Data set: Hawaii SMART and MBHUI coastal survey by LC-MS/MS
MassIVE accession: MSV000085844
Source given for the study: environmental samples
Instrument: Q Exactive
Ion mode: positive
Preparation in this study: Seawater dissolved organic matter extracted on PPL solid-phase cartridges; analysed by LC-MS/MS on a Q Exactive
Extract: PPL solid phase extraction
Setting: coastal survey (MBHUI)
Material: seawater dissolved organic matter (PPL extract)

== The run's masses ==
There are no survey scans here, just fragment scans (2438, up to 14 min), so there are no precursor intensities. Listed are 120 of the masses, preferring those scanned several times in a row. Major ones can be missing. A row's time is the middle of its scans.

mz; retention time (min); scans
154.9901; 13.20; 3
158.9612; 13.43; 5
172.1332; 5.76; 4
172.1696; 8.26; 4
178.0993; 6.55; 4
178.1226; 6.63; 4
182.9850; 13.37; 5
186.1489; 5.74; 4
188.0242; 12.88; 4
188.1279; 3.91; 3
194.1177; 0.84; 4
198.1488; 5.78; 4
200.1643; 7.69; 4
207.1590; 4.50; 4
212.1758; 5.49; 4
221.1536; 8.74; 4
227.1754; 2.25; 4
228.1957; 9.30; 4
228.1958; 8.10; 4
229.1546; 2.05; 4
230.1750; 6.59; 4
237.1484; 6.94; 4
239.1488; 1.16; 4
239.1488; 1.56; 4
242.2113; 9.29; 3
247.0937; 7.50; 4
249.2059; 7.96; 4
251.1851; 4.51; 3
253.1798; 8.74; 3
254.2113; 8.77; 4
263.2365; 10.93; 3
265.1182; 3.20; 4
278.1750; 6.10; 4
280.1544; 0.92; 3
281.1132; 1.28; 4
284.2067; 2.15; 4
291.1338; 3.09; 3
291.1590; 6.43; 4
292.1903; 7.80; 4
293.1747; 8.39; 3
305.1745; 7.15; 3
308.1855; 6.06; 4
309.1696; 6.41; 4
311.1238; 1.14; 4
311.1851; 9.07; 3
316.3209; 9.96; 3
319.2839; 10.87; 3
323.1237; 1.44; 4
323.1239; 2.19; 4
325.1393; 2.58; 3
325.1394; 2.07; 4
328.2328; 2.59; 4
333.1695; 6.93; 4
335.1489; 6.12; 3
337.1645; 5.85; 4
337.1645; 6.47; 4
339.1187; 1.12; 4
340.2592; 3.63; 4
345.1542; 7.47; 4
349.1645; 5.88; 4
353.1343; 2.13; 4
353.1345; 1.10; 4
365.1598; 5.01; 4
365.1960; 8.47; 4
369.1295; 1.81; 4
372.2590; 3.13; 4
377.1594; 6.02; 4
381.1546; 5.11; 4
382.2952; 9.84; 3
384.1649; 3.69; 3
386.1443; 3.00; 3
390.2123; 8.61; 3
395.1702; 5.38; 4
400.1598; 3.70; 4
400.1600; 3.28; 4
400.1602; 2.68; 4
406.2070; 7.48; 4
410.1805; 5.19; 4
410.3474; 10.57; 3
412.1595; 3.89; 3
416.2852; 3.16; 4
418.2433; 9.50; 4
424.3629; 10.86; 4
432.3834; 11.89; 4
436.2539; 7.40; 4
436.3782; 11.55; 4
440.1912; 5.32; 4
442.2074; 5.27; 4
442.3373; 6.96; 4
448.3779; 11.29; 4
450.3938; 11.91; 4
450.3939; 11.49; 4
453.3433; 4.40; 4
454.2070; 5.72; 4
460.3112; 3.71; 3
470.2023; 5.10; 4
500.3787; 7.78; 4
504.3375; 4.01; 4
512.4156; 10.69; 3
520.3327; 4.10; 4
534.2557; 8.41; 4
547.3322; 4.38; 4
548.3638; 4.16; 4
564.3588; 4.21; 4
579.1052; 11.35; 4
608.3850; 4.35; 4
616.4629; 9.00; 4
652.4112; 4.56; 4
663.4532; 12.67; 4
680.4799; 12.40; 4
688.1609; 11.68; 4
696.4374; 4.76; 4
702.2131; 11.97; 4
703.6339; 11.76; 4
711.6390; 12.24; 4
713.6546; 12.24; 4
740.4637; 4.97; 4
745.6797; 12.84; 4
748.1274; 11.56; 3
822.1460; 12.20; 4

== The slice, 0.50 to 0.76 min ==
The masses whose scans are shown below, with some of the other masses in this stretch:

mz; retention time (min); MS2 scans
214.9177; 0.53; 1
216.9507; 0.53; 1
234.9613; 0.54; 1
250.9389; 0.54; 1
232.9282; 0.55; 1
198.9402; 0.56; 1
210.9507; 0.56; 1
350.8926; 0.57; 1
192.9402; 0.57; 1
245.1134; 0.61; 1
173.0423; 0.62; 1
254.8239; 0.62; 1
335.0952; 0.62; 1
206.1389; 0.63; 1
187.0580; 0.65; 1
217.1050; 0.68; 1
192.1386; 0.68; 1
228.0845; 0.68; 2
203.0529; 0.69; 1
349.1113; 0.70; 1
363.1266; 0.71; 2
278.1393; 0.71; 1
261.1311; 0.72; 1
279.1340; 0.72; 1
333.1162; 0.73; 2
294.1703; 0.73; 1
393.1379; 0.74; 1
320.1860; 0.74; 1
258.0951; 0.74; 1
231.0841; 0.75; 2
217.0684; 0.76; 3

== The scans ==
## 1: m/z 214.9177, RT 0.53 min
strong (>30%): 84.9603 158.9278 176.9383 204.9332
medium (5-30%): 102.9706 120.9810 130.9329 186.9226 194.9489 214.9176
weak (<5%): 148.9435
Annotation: Likely inorganic or metal-containing ion. Estimated probability 0.80.

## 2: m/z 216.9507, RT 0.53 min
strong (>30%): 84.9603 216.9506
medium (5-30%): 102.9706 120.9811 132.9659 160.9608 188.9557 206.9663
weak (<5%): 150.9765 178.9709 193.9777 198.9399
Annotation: Likely inorganic or metal-containing ion. Estimated probability 0.80.

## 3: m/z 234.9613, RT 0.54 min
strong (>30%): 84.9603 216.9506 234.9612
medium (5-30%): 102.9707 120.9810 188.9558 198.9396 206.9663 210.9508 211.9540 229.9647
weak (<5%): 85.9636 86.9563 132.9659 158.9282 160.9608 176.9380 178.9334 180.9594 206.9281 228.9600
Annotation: Likely inorganic or metal-containing ion. Estimated probability 0.80.

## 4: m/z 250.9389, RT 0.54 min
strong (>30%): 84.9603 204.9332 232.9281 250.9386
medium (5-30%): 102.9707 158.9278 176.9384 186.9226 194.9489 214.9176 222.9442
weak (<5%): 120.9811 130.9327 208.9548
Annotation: Likely inorganic or metal-containing ion. Estimated probability 0.80.

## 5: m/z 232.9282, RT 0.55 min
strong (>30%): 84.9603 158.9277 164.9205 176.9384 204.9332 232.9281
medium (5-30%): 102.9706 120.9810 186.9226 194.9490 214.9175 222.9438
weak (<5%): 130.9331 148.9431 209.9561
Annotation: Likely inorganic or metal-containing ion. Estimated probability 0.80.

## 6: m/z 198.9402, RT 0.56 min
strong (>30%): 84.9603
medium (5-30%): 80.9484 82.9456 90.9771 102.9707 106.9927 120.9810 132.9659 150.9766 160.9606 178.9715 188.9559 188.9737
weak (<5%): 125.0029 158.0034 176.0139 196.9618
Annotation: Likely inorganic or metal-containing ion. Estimated probability 0.80.

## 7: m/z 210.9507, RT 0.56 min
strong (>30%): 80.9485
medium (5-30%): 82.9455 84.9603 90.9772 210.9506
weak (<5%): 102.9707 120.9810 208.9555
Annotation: Likely inorganic or metal-containing ion. Estimated probability 0.80.

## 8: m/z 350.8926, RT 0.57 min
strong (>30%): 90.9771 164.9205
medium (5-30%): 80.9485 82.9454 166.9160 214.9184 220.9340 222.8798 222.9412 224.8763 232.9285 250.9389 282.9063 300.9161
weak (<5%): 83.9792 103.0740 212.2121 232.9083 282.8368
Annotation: Likely inorganic or metal-containing ion. Estimated probability 0.65.

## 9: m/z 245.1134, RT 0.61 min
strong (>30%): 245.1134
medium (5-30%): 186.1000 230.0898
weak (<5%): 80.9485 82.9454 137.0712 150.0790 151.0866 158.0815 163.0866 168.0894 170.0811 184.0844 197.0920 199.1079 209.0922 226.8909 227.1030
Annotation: [M+H]+ of C10H16N2O5, probably Palythine, COC1=C(NCC(=O)O)CC(O)(CO)CC1=N. Estimated probability 0.79.
Ranked candidates for C10H16N2O5 [M+H]+:
  Palythine, COC1=C(NCC(=O)O)CC(O)(CO)CC1=N: 79%
  other: 21%
Peak assignments:
  137.0712 = C7H9N2O+
  151.0866 = C8H11N2O+
  197.0920 = C9H13N2O3+
  199.1079 = C9H15N2O3+
  209.0922 = C10H13N2O3+
  227.1030 = C10H15N2O4+
  230.0898 = C9H14N2O5+•
  245.1134 = precursor

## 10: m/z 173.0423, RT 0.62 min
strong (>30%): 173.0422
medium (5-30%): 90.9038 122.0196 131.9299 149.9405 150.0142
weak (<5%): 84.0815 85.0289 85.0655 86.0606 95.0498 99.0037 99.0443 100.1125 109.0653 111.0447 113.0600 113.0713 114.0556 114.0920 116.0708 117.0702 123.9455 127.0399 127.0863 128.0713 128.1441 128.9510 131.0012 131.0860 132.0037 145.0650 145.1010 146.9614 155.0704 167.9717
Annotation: No formula scored well. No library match.

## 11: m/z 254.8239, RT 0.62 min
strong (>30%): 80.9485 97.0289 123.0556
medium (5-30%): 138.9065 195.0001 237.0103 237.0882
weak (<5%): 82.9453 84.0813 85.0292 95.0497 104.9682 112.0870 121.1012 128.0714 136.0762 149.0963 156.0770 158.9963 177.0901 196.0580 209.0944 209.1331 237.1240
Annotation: Probably not a sample metabolite as such: salt cluster ion, Cl4Na5+. Estimated probability 0.96.

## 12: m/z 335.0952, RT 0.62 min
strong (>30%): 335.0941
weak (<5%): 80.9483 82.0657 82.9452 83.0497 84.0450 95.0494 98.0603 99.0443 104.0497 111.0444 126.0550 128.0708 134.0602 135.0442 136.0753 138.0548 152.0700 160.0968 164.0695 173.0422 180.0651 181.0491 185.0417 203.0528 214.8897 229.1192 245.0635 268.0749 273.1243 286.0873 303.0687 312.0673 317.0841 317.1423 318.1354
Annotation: Ion formula probably C11H20NaO10+.

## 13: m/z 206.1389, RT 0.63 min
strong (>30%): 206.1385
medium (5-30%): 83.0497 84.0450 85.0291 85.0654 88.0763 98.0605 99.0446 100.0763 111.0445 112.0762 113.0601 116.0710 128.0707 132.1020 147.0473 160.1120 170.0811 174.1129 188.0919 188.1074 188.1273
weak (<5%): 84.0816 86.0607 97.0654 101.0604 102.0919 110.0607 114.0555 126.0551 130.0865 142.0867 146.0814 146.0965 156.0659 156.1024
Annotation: Likely formula C9H19NO4 ([M+H]+, ion C9H20NO4+). Estimated probability 0.70.
Peak assignments:
  83.0497 = C5H7O+
  84.0450 = C4H6NO+
  84.0816 = C5H10N+
  85.0291 = C4H5O2+
  85.0654 = C5H9O+
  86.0607 = C4H8NO+
  88.0763 = C4H10NO+
  97.0654 = C6H9O+
  98.0605 = C5H8NO+
  99.0446 = C5H7O2+
  100.0763 = C5H10NO+
  101.0604 = C5H9O2+
  102.0919 = C5H12NO+
  110.0607 = C6H8NO+
  111.0445 = C6H7O2+
  112.0762 = C6H10NO+
  113.0601 = C6H9O2+
  116.0710 = C5H10NO2+
  126.0551 = C6H8NO2+
  128.0707 = C6H10NO2+
  130.0865 = C6H12NO2+
  132.1020 = C6H14NO2+
  142.0867 = C7H12NO2+
  146.0814 = C6H12NO3+
  156.1024 = C8H14NO2+
  174.1129 = C8H16NO3+
  206.1385 = precursor

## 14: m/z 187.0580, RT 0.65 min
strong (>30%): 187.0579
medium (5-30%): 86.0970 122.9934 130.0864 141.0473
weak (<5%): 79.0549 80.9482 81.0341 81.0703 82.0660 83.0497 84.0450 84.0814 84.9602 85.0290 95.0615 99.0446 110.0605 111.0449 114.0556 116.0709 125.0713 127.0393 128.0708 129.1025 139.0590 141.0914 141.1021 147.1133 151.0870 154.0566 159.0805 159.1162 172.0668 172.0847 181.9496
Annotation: Low-mass fragments fit 114.0556 C5H8NO2+, 110.0605 C6H8NO+, 84.0450 C4H6NO+. Possible markers: 84.0450 (glutamate or glutamine fragment). No formula scored well. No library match.

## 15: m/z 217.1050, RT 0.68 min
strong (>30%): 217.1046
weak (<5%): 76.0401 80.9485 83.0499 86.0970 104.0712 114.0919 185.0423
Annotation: Likely inorganic or metal-containing ion. A better scan would help confirm this. Estimated probability 0.78.

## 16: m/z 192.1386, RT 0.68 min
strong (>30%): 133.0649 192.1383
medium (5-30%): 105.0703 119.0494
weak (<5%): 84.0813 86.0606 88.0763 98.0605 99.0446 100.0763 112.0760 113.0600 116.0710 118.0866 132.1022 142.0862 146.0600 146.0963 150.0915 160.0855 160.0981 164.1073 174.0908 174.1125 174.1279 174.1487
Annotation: The ion is C12H18NO+. Estimated probability 1.00.
Ranked candidates for C12H18NO [M]+:
  trimethyl-[2-(4-methylphenyl)-2-oxoethyl]azanium, Cc1ccc(C(=O)C[N+](C)(C)C)cc1: 25%
  other: 75%
Peak assignments:
  88.0763 = C4H10NO+
  98.0605 = C5H8NO+
  100.0763 = C5H10NO+
  105.0703 = C8H9+
  119.0494 = C8H7O+
  133.0649 = C9H9O+
  146.0963 = C10H12N+
  174.1279 = C12H16N+
  192.1383 = precursor

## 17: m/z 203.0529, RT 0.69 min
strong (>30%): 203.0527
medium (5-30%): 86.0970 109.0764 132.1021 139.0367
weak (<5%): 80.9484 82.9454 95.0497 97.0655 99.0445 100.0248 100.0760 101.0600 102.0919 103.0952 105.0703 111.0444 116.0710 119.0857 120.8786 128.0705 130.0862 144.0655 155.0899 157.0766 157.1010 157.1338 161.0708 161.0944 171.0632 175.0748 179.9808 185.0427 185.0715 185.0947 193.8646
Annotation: Losses from the precursor: CH2O2 + H2O to 139.0367. Low-mass fragments fit 157.0766 C10H9N2+. No formula scored well. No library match.

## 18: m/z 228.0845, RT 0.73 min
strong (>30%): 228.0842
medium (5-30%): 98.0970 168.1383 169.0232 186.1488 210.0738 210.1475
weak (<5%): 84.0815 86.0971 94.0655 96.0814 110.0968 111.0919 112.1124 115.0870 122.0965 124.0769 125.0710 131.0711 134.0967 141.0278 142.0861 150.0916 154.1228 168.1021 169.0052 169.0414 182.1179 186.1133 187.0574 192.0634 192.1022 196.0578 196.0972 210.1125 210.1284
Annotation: Likely formula C8H15NO5 ([M+Na]+, ion C8H15NNaO5+).

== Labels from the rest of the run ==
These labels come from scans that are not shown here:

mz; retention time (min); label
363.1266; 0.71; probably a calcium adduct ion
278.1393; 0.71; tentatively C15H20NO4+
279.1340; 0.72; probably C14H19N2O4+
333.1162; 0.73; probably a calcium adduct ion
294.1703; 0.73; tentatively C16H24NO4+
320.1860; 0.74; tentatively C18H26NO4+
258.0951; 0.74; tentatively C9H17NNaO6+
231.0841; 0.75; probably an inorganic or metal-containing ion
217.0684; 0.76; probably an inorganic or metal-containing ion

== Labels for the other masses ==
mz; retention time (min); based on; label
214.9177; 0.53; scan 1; probably an inorganic or metal-containing ion
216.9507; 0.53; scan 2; probably an inorganic or metal-containing ion
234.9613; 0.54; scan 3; probably an inorganic or metal-containing ion
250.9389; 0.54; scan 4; probably an inorganic or metal-containing ion
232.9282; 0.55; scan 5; probably an inorganic or metal-containing ion
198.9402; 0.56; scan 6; probably an inorganic or metal-containing ion
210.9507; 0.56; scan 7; probably an inorganic or metal-containing ion
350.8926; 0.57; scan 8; probably an inorganic or metal-containing ion
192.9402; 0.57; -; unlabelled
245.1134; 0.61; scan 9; likely Palythine, C10H16N2O5 [M+H]+
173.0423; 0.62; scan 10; unlabelled
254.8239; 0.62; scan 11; probably a salt cluster ion
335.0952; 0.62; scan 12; tentatively C11H20NaO10+
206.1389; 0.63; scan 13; probably C9H19NO4 [M+H]+
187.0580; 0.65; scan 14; unlabelled
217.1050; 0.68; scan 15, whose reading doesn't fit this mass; unlabelled
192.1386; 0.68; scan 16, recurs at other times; C12H18NO+ (perhaps background, or a peak's tail)
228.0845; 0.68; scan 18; probably C8H15NO5 [M+Na]+
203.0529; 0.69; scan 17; unlabelled
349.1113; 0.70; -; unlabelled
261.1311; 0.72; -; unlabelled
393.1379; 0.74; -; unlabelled